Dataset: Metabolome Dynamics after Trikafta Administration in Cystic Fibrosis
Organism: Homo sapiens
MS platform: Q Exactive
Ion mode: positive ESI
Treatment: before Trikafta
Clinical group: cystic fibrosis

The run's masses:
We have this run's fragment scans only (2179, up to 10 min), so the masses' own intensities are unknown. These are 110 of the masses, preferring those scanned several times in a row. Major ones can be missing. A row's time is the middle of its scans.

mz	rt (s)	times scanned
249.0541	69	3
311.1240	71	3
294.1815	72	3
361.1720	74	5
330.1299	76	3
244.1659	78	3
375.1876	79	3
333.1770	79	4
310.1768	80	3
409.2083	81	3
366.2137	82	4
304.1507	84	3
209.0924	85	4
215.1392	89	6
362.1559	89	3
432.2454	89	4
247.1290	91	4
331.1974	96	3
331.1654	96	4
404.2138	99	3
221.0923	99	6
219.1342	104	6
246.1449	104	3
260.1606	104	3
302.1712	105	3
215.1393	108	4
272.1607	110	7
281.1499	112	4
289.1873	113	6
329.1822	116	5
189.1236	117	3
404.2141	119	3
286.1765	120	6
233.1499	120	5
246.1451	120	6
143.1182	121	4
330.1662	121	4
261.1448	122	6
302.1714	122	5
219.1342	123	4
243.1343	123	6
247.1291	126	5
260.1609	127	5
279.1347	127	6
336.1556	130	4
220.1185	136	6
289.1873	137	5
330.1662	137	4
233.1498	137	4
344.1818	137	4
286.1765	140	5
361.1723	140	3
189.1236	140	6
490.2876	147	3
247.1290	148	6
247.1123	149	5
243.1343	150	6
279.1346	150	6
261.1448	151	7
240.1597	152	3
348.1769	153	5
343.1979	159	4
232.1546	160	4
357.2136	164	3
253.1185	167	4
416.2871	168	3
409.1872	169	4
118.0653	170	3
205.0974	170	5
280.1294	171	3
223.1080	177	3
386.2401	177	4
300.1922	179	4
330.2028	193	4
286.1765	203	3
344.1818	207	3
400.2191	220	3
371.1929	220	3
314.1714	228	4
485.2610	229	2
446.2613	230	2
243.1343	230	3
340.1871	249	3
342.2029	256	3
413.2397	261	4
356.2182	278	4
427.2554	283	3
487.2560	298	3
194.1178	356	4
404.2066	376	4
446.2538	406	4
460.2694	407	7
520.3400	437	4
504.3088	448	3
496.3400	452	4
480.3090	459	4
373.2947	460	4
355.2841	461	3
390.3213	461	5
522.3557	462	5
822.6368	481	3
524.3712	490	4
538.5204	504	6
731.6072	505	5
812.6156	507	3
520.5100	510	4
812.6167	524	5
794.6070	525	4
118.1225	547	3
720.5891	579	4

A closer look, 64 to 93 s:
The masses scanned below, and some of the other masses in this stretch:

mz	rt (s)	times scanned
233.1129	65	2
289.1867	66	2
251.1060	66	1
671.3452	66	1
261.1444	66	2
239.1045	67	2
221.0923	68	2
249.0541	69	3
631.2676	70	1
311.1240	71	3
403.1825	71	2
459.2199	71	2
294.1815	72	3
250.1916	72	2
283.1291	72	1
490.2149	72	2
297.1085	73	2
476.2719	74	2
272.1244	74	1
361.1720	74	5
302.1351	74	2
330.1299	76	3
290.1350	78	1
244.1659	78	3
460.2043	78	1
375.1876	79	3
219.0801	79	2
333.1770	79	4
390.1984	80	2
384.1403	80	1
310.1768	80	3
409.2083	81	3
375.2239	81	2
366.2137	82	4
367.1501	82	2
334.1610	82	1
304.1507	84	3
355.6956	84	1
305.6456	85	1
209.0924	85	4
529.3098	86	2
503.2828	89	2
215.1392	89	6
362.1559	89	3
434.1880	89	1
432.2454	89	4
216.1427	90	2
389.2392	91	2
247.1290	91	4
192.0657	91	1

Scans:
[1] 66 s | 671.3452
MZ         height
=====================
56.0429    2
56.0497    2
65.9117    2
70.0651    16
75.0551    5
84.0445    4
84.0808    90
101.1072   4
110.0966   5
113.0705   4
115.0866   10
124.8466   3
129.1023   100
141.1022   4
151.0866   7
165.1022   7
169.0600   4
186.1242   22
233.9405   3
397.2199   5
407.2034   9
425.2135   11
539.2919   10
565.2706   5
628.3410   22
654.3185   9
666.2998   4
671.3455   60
Neutral losses: HNCO to 628.3410. Low-mass fragments fit 165.1022 C9H13N2O+, 151.0866 C8H11N2O+, 129.1023 C6H13N2O+, 115.0866 C5H11N2O+, 84.0808 C5H10N+, 70.0651 C4H8N+. Often a marker: 84.0808 (lysine or pipecolate immonium), 70.0651 (proline immonium); isomers are possible. Candidate ion formulas, none certain: C38H47N4O7+, score 0.34.

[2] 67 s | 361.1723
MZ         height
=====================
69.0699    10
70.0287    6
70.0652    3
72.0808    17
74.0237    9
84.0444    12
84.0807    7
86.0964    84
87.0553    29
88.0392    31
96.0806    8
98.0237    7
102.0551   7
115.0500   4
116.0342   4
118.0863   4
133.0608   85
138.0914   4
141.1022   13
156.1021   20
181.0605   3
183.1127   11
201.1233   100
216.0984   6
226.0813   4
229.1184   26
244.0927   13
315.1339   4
[M+H]+ of C14H24N4O7; a weak lead is Glu-Val-Asn, CC(C)C(NC(=O)C(N)CCC(=O)O)C(=O)NC(CC(N)=O)C(=O)O or something close to it.
Structure candidates for C14H24N4O7 [M+H]+, most likely first: Glu-Val-Asn, CC(C)C(NC(=O)C(N)CCC(=O)O)C(=O)NC(CC(N)=O)C(=O)O (22%); other (78%)
Peak assignments: 69.0699 = C5H9+; 70.0287 = C3H4NO+; 72.0808 = C4H10N+; 74.0237 = C2H4NO2+; 84.0444 = C4H6NO+; 84.0807 = C5H10N+; 86.0964 = C5H12N+; 87.0553 = C3H7N2O+; 88.0392 = C3H6NO2+; 96.0806 = C6H10N+; 98.0237 = C4H4NO2+; 102.0551 = C4H8NO2+; 115.0500 = C4H7N2O2+; 116.0342 = C4H6NO3+; 118.0863 = C5H12NO2+; 133.0608 = C4H9N2O3+; 138.0914 = C8H12NO+; 141.1022 = C7H13N2O+; 156.1021 = C8H14NO2+; 183.1127 = C9H15N2O2+; 201.1233 = C9H17N2O3+; 216.0984 = C8H14N3O4+; 229.1184 = C10H17N2O4+; 244.0927 = C9H14N3O5+

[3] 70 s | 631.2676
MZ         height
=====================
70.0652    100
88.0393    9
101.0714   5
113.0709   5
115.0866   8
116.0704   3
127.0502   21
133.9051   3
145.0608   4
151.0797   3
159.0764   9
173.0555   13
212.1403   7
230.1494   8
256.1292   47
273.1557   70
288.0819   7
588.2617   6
Low-mass fragments fit 173.0555 C6H9N2O4+, 159.0764 C6H11N2O3+, 127.0502 C5H7N2O2+, 115.0866 C5H11N2O+, 88.0393 C3H6NO2+, 70.0652 C4H8N+. Often a marker: 70.0652 (proline immonium); isomers are possible. Candidate ion formulas, none certain: C23H43N4O16+, score 0.25.

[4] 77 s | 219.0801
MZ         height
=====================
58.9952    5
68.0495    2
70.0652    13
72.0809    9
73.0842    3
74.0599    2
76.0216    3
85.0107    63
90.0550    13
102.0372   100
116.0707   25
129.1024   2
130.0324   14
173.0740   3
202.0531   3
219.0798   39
[M+H]+ of C8H14N2O3S; a weak lead is CC1NC(C(=O)NC(C)C(=O)O)CS1 or something close to it.
Peak assignments: 58.9952 = C2H3S+; 70.0652 = C4H8N+; 72.0809 = C4H10N+; 85.0107 = C4H5S+; 90.0550 = C3H8NO2+; 102.0372 = C4H8NS+; 116.0707 = C5H10NO2+; 130.0324 = C5H8NOS+ (C3H7NO2 lost); 219.0798 = C8H15N2O3S+ precursor

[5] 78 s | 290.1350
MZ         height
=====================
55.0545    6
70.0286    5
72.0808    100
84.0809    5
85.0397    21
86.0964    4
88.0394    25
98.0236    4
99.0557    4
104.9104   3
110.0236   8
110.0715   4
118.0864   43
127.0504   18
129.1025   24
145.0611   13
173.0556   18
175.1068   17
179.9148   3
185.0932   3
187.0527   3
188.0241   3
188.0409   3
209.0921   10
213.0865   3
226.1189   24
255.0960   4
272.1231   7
C11H20N3O6+; most likely C11H19N3O6 as [M+H]+. No structure assigned.
Structure candidates for C11H19N3O6 [M+H]+, most likely first: Asp-Gly-Val, CC(C)C(NC(=O)CNC(=O)C(N)CC(=O)O)C(=O)O (43%); other (57%)
Peak assignments: 55.0545 = C4H7+; 70.0286 = C3H4NO+; 72.0808 = C4H10N+; 84.0809 = C5H10N+; 85.0397 = C3H5N2O+; 88.0394 = C3H6NO2+; 99.0557 = C4H7N2O+; 110.0236 = C5H4NO2+; 118.0864 = C5H12NO2+; 127.0504 = C5H7N2O2+; 129.1025 = C6H13N2O+; 145.0611 = C5H9N2O3+; 173.0556 = C6H9N2O4+; 175.1068 = C7H15N2O3+; 209.0921 = C10H13N2O3+; 226.1189 = C10H16N3O3+ (CH2O2 + H2O lost); 272.1231 = C11H18N3O5+ (H2O lost)

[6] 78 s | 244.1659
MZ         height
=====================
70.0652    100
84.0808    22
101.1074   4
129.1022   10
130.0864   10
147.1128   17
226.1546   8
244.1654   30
The ion is C11H22N3O3+. Class: Carboxylic acids and derivatives.
Peak assignments: 70.0652 = C4H8N+; 84.0808 = C5H10N+; 129.1022 = C6H13N2O+; 130.0864 = C6H12NO2+; 147.1128 = C6H15N2O2+ (C5H7NO lost); 226.1546 = C11H20N3O2+ (H2O lost); 244.1654 = C11H22N3O3+ precursor

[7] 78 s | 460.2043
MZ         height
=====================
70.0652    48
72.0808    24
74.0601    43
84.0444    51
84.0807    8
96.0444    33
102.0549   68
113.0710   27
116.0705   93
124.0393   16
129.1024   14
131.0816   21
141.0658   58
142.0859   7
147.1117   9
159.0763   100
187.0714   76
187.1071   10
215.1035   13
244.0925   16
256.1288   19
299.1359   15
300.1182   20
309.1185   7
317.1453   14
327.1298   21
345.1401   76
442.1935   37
C18H30N5O9+; most likely C18H29N5O9 as [M+H]+. No structure assigned.
Structure candidates for C18H29N5O9 [M+H]+, most likely first: CC(O)C(NC(=O)CNC(=O)C(CCC(=O)O)NC(=O)CN)C(=O)N1CCCC1C(=O)O (in silico) (12%); other (88%)
Peak assignments: 70.0652 = C4H8N+; 72.0808 = C4H10N+; 74.0601 = C3H8NO+; 84.0444 = C4H6NO+; 84.0807 = C5H10N+; 96.0444 = C5H6NO+; 102.0549 = C4H8NO2+; 113.0710 = C5H9N2O+; 116.0705 = C5H10NO2+; 124.0393 = C6H6NO2+; 129.1024 = C6H13N2O+; 131.0816 = C5H11N2O2+; 141.0658 = C6H9N2O2+; 142.0859 = C7H12NO2+; 159.0763 = C6H11N2O3+; 187.0714 = C7H11N2O4+; 187.1071 = C8H15N2O3+; 215.1035 = C9H15N2O4+; 244.0925 = C9H14N3O5+; 256.1288 = C11H18N3O4+; 299.1359 = C12H19N4O5+; 300.1182 = C12H18N3O6+; 317.1453 = C12H21N4O6+; 327.1298 = C13H19N4O6+; 345.1401 = C13H21N4O7+; 442.1935 = C18H28N5O8+ (H2O lost)

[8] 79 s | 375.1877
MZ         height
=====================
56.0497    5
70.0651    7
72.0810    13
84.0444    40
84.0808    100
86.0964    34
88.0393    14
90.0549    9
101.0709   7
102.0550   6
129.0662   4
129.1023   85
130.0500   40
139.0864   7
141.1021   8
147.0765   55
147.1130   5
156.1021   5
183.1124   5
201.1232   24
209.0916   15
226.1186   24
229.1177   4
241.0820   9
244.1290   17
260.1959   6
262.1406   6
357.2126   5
C15H27N4O7+; most likely C15H26N4O7 as [M+H]+. No structure assigned.
Peak assignments: 56.0497 = C3H6N+; 70.0651 = C4H8N+; 72.0810 = C4H10N+; 84.0444 = C4H6NO+; 84.0808 = C5H10N+; 86.0964 = C5H12N+; 88.0393 = C3H6NO2+; 90.0549 = C3H8NO2+; 101.0709 = C4H9N2O+; 102.0550 = C4H8NO2+; 129.0662 = C5H9N2O2+; 129.1023 = C6H13N2O+; 130.0500 = C5H8NO3+; 139.0864 = C7H11N2O+; 141.1021 = C7H13N2O+; 147.0765 = C5H11N2O3+; 147.1130 = C6H15N2O2+; 156.1021 = C8H14NO2+; 183.1124 = C9H15N2O2+; 201.1232 = C9H17N2O3+; 209.0916 = C10H13N2O3+; 226.1186 = C10H16N3O3+; 241.0820 = C10H13N2O5+; 244.1290 = C10H18N3O4+; 260.1959 = C12H26N3O3+; 262.1406 = C10H20N3O5+

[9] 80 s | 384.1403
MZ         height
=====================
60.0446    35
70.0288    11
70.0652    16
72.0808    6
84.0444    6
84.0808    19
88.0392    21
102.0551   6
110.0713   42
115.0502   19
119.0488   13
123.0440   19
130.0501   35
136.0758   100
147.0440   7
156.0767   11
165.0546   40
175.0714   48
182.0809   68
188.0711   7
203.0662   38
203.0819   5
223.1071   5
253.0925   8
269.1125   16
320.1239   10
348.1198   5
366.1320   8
[M+H]+ of C16H21N3O8; a weak lead is Asp-Ser-Tyr, NC(CC(=O)O)C(=O)NC(CO)C(=O)NC(Cc1ccc(O)cc1)C(=O)O or something close to it.
Peak assignments: 60.0446 = C2H6NO+; 70.0288 = C3H4NO+; 70.0652 = C4H8N+; 72.0808 = C4H10N+; 84.0444 = C4H6NO+; 84.0808 = C5H10N+; 88.0392 = C3H6NO2+; 102.0551 = C4H8NO2+; 110.0713 = C5H8N3+; 115.0502 = C4H7N2O2+; 119.0488 = C8H7O+; 123.0440 = C7H7O2+; 130.0501 = C5H8NO3+; 136.0758 = C8H10NO+; 147.0440 = C9H7O2+; 156.0767 = C6H10N3O2+; 165.0546 = C9H9O3+; 175.0714 = C6H11N2O4+; 182.0809 = C9H12NO3+; 188.0711 = C11H10NO2+; 203.0662 = C7H11N2O5+; 203.0819 = C11H11N2O2+; 223.1071 = C11H15N2O3+; 253.0925 = C9H17O8+; 269.1125 = C12H17N2O5+; 320.1239 = C15H18N3O5+ (CH2O2 + H2O lost); 348.1198 = C16H18N3O6+ (2 H2O lost)

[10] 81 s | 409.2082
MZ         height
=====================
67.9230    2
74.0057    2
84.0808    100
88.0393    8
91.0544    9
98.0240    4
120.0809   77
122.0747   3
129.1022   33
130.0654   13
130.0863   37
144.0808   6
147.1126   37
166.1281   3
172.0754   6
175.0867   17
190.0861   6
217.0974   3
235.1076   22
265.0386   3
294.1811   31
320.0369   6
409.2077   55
[M+H]+ of C19H28N4O6; a weak lead is Asp-Phe-Lys, NCCCCC(NC(=O)C(Cc1ccccc1)NC(=O)C(N)CC(=O)O)C(=O)O or something close to it. Class: Polypeptides.
Peak assignments: 84.0808 = C5H10N+; 88.0393 = C3H6NO2+; 91.0544 = C7H7+; 120.0809 = C8H10N+; 129.1022 = C6H13N2O+; 130.0654 = C9H8N+; 130.0863 = C6H12NO2+; 144.0808 = C10H10N+; 147.1126 = C6H15N2O2+; 172.0754 = C11H10NO+; 175.0867 = C10H11N2O+; 190.0861 = C11H12NO2+; 235.1076 = C12H15N2O3+; 294.1811 = C15H24N3O3+; 409.2077 = C19H29N4O6+ precursor

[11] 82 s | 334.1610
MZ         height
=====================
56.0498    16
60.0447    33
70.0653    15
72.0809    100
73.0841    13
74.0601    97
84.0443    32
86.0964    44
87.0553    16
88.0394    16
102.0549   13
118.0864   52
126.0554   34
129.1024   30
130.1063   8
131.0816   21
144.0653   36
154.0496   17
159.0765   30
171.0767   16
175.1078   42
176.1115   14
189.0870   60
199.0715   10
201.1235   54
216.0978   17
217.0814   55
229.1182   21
C13H24N3O7+; most likely C13H23N3O7 as [M+H]+. No structure assigned.
Structure candidates for C13H23N3O7 [M+H]+, most likely first: Thr-Asp-Val, CC(C)C(NC(=O)C(CC(=O)O)NC(=O)C(N)C(C)O)C(=O)O (5%); Asp-Thr-Val, CC(C)C(NC(=O)C(NC(=O)C(N)CC(=O)O)C(C)O)C(=O)O (5%); other (90%)
Peak assignments: 56.0498 = C3H6N+; 60.0447 = C2H6NO+; 70.0653 = C4H8N+; 72.0809 = C4H10N+; 74.0601 = C3H8NO+; 84.0443 = C4H6NO+; 86.0964 = C5H12N+; 87.0553 = C3H7N2O+; 88.0394 = C3H6NO2+; 102.0549 = C4H8NO2+; 118.0864 = C5H12NO2+; 126.0554 = C6H8NO2+; 129.1024 = C6H13N2O+; 131.0816 = C5H11N2O2+; 144.0653 = C6H10NO3+; 154.0496 = C7H8NO3+; 159.0765 = C6H11N2O3+; 171.0767 = C7H11N2O3+; 175.1078 = C7H15N2O3+; 189.0870 = C7H13N2O4+; 199.0715 = C8H11N2O4+; 201.1235 = C9H17N2O3+; 216.0978 = C8H14N3O4+; 217.0814 = C8H13N2O5+; 229.1182 = C10H17N2O4+

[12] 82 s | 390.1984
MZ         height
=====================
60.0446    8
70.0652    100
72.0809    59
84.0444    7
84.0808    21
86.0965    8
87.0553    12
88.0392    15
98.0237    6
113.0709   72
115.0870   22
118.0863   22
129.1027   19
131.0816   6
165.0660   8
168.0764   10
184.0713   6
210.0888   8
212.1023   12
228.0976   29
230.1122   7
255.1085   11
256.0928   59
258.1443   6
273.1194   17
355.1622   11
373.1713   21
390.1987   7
C15H28N5O7+; most likely C15H27N5O7 as [M+H]+. No structure assigned.
Structure candidates for C15H27N5O7 [M+H]+, most likely first: CC(C)C(NC(=O)C(CCCNC(N)=O)NC(=O)C(N)CC(=O)O)C(=O)O (in silico) (12%); other (88%)
Peak assignments: 60.0446 = C2H6NO+; 70.0652 = C4H8N+; 72.0809 = C4H10N+; 84.0444 = C4H6NO+; 84.0808 = C5H10N+; 86.0965 = C5H12N+; 87.0553 = C3H7N2O+; 88.0392 = C3H6NO2+; 98.0237 = C4H4NO2+; 113.0709 = C5H9N2O+; 115.0870 = C5H11N2O+; 118.0863 = C5H12NO2+; 129.1027 = C6H13N2O+; 131.0816 = C5H11N2O2+; 165.0660 = C8H9N2O2+; 168.0764 = C7H10N3O2+; 184.0713 = C7H10N3O3+; 212.1023 = C9H14N3O3+; 228.0976 = C9H14N3O4+; 255.1085 = C10H15N4O4+; 256.0928 = C10H14N3O5+; 258.1443 = C11H20N3O4+; 273.1194 = C10H17N4O5+; 355.1622 = C15H23N4O6+ (H2O + NH3 lost); 373.1713 = C15H25N4O7+ (NH3 lost); 390.1987 = C15H28N5O7+ precursor

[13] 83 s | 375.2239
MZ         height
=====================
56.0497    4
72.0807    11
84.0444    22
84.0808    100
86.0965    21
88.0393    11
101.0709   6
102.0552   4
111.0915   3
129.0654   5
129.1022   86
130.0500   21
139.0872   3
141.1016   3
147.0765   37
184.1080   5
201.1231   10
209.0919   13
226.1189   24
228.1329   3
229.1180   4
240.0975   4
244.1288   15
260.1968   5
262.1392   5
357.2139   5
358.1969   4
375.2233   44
[M+H]+ of C16H30N4O6; a weak lead is Asp-Lys-Leu, CC(C)CC(NC(=O)C(CCCCN)NC(=O)C(N)CC(=O)O)C(=O)O or something close to it. Class: Polypeptides.
Structure candidates for C16H30N4O6 [M+H]+, most likely first: Asp-Lys-Leu, CC(C)CC(NC(=O)C(CCCCN)NC(=O)C(N)CC(=O)O)C(=O)O (10%); Asp-Lys-Ile, CCC(C)C(NC(=O)C(CCCCN)NC(=O)C(N)CC(=O)O)C(=O)O (5%); other (85%)
Peak assignments: 72.0807 = C4H10N+; 84.0444 = C4H6NO+; 84.0808 = C5H10N+; 86.0965 = C5H12N+; 88.0393 = C3H6NO2+; 101.0709 = C4H9N2O+; 129.0654 = C5H9N2O2+; 129.1022 = C6H13N2O+; 130.0500 = C5H8NO3+; 147.0765 = C5H11N2O3+; 184.1080 = C8H14N3O2+; 201.1231 = C9H17N2O3+; 226.1189 = C10H16N3O3+; 229.1180 = C10H17N2O4+; 244.1288 = C10H18N3O4+; 260.1968 = C12H26N3O3+; 262.1392 = C10H20N3O5+; 357.2139 = C16H29N4O5+ (H2O lost); 375.2233 = C16H31N4O6+ precursor

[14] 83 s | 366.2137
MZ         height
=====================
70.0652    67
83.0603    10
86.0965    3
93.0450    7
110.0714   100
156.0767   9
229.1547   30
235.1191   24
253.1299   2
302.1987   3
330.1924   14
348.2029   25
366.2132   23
C17H28N5O4+; most likely C17H27N5O4 as [M+H]+. No structure assigned.
Structure candidates for C17H27N5O4 [M+H]+, most likely first: CC(C)CC(NC(=O)C1CCCN1C(=O)C(N)Cc1cnc[nH]1)C(=O)O (28%); CCC(C)C(NC(=O)C1CCCN1C(=O)C(N)Cc1cnc[nH]1)C(=O)O (17%); other (55%)
Peak assignments: 70.0652 = C4H8N+; 83.0603 = C4H7N2+; 93.0450 = C5H5N2+; 110.0714 = C5H8N3+; 156.0767 = C6H10N3O2+; 229.1547 = C11H21N2O3+; 235.1191 = C11H15N4O2+; 330.1924 = C17H24N5O2+ (2 H2O lost); 348.2029 = C17H26N5O3+ (H2O lost); 366.2132 = C17H28N5O4+ precursor

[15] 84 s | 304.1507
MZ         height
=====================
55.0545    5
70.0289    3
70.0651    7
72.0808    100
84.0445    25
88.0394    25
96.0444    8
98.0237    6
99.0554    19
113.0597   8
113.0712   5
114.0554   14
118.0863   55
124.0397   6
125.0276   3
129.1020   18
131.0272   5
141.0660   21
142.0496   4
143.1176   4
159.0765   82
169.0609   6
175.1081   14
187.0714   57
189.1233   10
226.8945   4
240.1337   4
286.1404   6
C12H22N3O6+; most likely C12H21N3O6 as [M+H]+. No structure assigned.
Structure candidates for C12H21N3O6 [M+H]+, most likely first: Asp-Ala-Val, CC(NC(=O)C(N)CC(=O)O)C(=O)NC(C(=O)O)C(C)C (26%); other (74%)
Peak assignments: 55.0545 = C4H7+; 70.0651 = C4H8N+; 72.0808 = C4H10N+; 84.0445 = C4H6NO+; 88.0394 = C3H6NO2+; 96.0444 = C5H6NO+; 98.0237 = C4H4NO2+; 99.0554 = C4H7N2O+; 113.0597 = C6H9O2+; 113.0712 = C5H9N2O+; 114.0554 = C5H8NO2+; 118.0863 = C5H12NO2+; 124.0397 = C6H6NO2+; 129.1020 = C6H13N2O+; 141.0660 = C6H9N2O2+; 142.0496 = C6H8NO3+; 159.0765 = C6H11N2O3+; 169.0609 = C7H9N2O3+; 175.1081 = C7H15N2O3+; 187.0714 = C7H11N2O4+; 189.1233 = C8H17N2O3+; 240.1337 = C11H18N3O3+ (CH2O2 + H2O lost); 286.1404 = C12H20N3O5+ (H2O lost)

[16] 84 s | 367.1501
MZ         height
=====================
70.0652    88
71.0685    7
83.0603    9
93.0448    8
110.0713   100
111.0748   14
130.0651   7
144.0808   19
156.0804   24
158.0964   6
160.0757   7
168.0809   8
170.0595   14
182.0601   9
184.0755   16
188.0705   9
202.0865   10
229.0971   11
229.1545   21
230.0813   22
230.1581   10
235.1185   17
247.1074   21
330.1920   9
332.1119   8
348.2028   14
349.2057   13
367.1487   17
Tentative composition C17H23N2O7+. A better scan would help confirm this.
Peak assignments: 70.0652 = C4H8N+; 83.0603 = C4H7N2+; 93.0448 = C5H5N2+; 130.0651 = C9H8N+; 144.0808 = C10H10N+; 156.0804 = C11H10N+; 158.0964 = C11H12N+; 160.0757 = C10H10NO+; 168.0809 = C12H10N+; 170.0595 = C11H8NO+; 182.0601 = C12H8NO+; 184.0755 = C12H10NO+; 188.0705 = C11H10NO2+; 202.0865 = C12H12NO2+; 229.0971 = C13H13N2O2+; 230.0813 = C13H12NO3+; 235.1185 = C10H19O6+; 247.1074 = C13H15N2O3+; 332.1119 = C17H18NO6+ (H2O + NH3 lost); 367.1487 = C17H23N2O7+ precursor

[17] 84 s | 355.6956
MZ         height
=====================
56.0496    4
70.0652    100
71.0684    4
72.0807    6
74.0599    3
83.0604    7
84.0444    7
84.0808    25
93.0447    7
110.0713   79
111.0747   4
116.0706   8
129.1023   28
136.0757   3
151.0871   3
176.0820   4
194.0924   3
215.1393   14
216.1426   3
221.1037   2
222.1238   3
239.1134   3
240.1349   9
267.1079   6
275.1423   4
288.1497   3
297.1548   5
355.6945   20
Low-mass fragments fit 129.1023 C6H13N2O+, 116.0706 C5H10NO2+, 110.0713 C5H8N3+, 93.0447 C5H5N2+, 84.0808 C5H10N+, 84.0444 C4H6NO+, 83.0604 C4H7N2+, 72.0807 C4H10N+, 70.0652 C4H8N+. Often a marker: 110.0713 (histidine immonium), 84.0808 (lysine or pipecolate immonium), 70.0652 (proline immonium); isomers are possible.

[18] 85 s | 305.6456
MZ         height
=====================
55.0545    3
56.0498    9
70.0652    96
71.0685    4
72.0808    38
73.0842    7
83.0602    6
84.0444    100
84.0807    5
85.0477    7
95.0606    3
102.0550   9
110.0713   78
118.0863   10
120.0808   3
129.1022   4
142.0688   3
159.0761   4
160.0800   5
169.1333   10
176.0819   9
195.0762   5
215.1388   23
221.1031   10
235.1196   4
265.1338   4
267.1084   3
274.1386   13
Low-mass fragments fit 102.0550 C4H8NO2+, 84.0807 C5H10N+, 84.0444 C4H6NO+, 83.0602 C4H7N2+, 72.0808 C4H10N+, 70.0652 C4H8N+, 56.0498 C3H6N+. Often a marker: 84.0444 (glutamate or glutamine fragment), 70.0652 (proline immonium); isomers are possible.

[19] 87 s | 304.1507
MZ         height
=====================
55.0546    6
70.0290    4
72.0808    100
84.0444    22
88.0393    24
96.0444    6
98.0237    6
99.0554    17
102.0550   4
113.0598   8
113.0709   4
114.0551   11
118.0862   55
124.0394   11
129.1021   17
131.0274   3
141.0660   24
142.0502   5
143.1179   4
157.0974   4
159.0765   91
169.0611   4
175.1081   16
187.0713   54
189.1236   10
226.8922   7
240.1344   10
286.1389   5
C12H22N3O6+; most likely C12H21N3O6 as [M+H]+. No structure assigned.
Structure candidates for C12H21N3O6 [M+H]+, most likely first: Asp-Ala-Val, CC(NC(=O)C(N)CC(=O)O)C(=O)NC(C(=O)O)C(C)C (26%); other (74%)
Peak assignments: 55.0546 = C4H7+; 72.0808 = C4H10N+; 84.0444 = C4H6NO+; 88.0393 = C3H6NO2+; 96.0444 = C5H6NO+; 98.0237 = C4H4NO2+; 99.0554 = C4H7N2O+; 102.0550 = C4H8NO2+; 113.0598 = C6H9O2+; 114.0551 = C5H8NO2+; 118.0862 = C5H12NO2+; 124.0394 = C6H6NO2+; 129.1021 = C6H13N2O+; 141.0660 = C6H9N2O2+; 142.0502 = C6H8NO3+; 143.1179 = C7H15N2O+; 159.0765 = C6H11N2O3+; 175.1081 = C7H15N2O3+; 187.0713 = C7H11N2O4+; 189.1236 = C8H17N2O3+; 240.1344 = C11H18N3O3+ (CH2O2 + H2O lost); 286.1389 = C12H20N3O5+ (H2O lost)

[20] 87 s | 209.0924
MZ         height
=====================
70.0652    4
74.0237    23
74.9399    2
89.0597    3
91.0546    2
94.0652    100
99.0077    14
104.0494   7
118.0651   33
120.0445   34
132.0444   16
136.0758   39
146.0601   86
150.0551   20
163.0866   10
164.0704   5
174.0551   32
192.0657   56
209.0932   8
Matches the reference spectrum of Kynurenine. Formula C10H12N2O3, ion [M+H]+, structure Nc1ccccc1C(=O)CC(N)C(=O)O.
Peak assignments: 74.0237 = C2H4NO2+; 94.0652 = C6H8N+ (*c1ccccc1N); 99.0077 = C4H3O3+; 104.0494 = C7H6N+; 118.0651 = C8H8N+ (C2H5NO3 lost); 120.0445 = C7H6NO+ (*C(=O)c1ccccc1N); 132.0444 = C8H6NO+ (C2H7NO2 lost); 136.0758 = C8H10NO+ (*CC(=O)c1ccccc1N); 146.0601 = C9H8NO+ (CH5NO2 lost); 150.0551 = C8H8NO2+ (C2H5NO lost); 163.0866 = C9H11N2O+ (CH2O2 lost); 164.0704 = C9H10NO2+ (CH3NO lost); 174.0551 = C10H8NO2+ (H2O + NH3 lost); 192.0657 = C10H10NO3+ (NH3 lost); 209.0932 = C10H13N2O3+ precursor

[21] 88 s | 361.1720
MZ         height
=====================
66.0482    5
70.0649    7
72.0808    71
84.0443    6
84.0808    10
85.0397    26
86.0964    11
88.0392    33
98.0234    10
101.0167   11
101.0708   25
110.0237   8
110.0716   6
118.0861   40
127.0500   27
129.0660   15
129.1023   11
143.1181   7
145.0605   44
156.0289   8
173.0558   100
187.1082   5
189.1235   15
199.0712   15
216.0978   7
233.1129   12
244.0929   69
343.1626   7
C14H25N4O7+; most likely C14H24N4O7 as [M+H]+. No structure assigned.
Structure candidates for C14H24N4O7 [M+H]+, most likely first: CC(NC(=O)CNC(=O)C(N)CC(=O)O)C(=O)NC(C(=O)O)C(C)C (in silico) (19%); other (81%)
Peak assignments: 70.0649 = C4H8N+; 72.0808 = C4H10N+; 84.0443 = C4H6NO+; 84.0808 = C5H10N+; 85.0397 = C3H5N2O+; 86.0964 = C5H12N+; 88.0392 = C3H6NO2+; 98.0234 = C4H4NO2+; 101.0708 = C4H9N2O+; 110.0237 = C5H4NO2+; 110.0716 = C5H8N3+; 118.0861 = C5H12NO2+; 127.0500 = C5H7N2O2+; 129.0660 = C5H9N2O2+; 129.1023 = C6H13N2O+; 143.1181 = C7H15N2O+; 145.0605 = C5H9N2O3+; 156.0289 = C6H6NO4+; 173.0558 = C6H9N2O4+; 187.1082 = C8H15N2O3+; 189.1235 = C8H17N2O3+; 199.0712 = C8H11N2O4+; 216.0978 = C8H14N3O4+; 233.1129 = C9H17N2O5+; 244.0929 = C9H14N3O5+; 343.1626 = C14H23N4O6+ (H2O lost)

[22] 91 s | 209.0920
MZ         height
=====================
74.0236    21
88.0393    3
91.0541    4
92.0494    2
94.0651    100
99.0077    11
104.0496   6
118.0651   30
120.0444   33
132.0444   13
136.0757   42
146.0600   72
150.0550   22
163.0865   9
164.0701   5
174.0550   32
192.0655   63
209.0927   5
Kynurenine, C10H12N2O3, [M+H]+, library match (level 2). SMILES Nc1ccccc1C(=O)CC(N)C(=O)O.
Peak assignments: 74.0236 = C2H4NO2+; 88.0393 = C3H6NO2+; 94.0651 = C6H8N+ (*c1ccccc1N); 99.0077 = C4H3O3+; 104.0496 = C7H6N+; 118.0651 = C8H8N+ (C2H5NO3 lost); 120.0444 = C7H6NO+ (*C(=O)c1ccccc1N); 132.0444 = C8H6NO+ (C2H7NO2 lost); 136.0757 = C8H10NO+ (*CC(=O)c1ccccc1N); 146.0600 = C9H8NO+ (CH5NO2 lost); 150.0550 = C8H8NO2+ (C2H5NO lost); 163.0865 = C9H11N2O+ (CH2O2 lost); 164.0701 = C9H10NO2+ (CH3NO lost); 174.0550 = C10H8NO2+ (H2O + NH3 lost); 192.0655 = C10H10NO3+ (NH3 lost); 209.0927 = C10H13N2O3+ precursor

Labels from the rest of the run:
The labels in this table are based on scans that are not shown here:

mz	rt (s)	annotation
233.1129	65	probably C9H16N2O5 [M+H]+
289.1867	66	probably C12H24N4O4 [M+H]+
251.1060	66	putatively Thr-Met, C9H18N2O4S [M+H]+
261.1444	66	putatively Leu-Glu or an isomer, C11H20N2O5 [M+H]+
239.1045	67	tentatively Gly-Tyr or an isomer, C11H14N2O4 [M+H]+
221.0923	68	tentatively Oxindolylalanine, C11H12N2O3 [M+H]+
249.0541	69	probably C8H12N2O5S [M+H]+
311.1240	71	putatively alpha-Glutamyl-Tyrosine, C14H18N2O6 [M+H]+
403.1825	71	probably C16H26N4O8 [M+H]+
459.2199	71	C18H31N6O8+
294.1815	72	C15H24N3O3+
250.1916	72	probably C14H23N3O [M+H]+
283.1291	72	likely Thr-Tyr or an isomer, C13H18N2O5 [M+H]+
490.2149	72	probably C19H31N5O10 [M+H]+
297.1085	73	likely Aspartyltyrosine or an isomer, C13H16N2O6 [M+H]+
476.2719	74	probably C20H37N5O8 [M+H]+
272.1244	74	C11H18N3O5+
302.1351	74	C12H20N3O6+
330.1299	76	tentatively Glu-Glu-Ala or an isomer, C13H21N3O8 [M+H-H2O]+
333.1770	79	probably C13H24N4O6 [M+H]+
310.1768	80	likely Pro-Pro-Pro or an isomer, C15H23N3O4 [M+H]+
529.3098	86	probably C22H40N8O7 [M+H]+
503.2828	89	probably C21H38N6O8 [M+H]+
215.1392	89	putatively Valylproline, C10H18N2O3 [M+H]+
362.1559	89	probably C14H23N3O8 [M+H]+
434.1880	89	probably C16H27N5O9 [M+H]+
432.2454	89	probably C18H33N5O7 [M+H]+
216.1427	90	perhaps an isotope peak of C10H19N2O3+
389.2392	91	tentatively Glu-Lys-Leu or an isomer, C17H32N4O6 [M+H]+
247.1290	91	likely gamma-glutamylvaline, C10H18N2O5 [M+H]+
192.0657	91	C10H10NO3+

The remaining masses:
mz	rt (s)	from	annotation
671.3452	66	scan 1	unlabelled
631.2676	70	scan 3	unlabelled
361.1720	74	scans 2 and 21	tentatively Glu-Val-Asn or an isomer, C14H24N4O7 [M+H]+
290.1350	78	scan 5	probably C11H19N3O6 [M+H]+
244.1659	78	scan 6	C11H22N3O3+
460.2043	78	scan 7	probably C18H29N5O9 [M+H]+
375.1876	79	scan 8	probably C15H26N4O7 [M+H]+
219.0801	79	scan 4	tentatively CC1NC(C(=O)NC(C)C(=O)O)CS1 or an isomer, C8H14N2O3S [M+H]+
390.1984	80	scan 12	probably C15H27N5O7 [M+H]+
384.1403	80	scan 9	tentatively Asp-Ser-Tyr or an isomer, C16H21N3O8 [M+H]+
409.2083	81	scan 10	tentatively Asp-Phe-Lys or an isomer, C19H28N4O6 [M+H]+
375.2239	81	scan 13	tentatively Asp-Lys-Leu or an isomer, C16H30N4O6 [M+H]+
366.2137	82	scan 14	probably C17H27N5O4 [M+H]+
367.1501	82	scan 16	tentatively C17H23N2O7+
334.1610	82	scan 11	probably C13H23N3O7 [M+H]+
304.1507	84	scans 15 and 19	probably C12H21N3O6 [M+H]+
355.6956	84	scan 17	unlabelled
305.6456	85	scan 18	unlabelled
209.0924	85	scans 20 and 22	putatively Kynurenine, C10H12N2O3 [M+H]+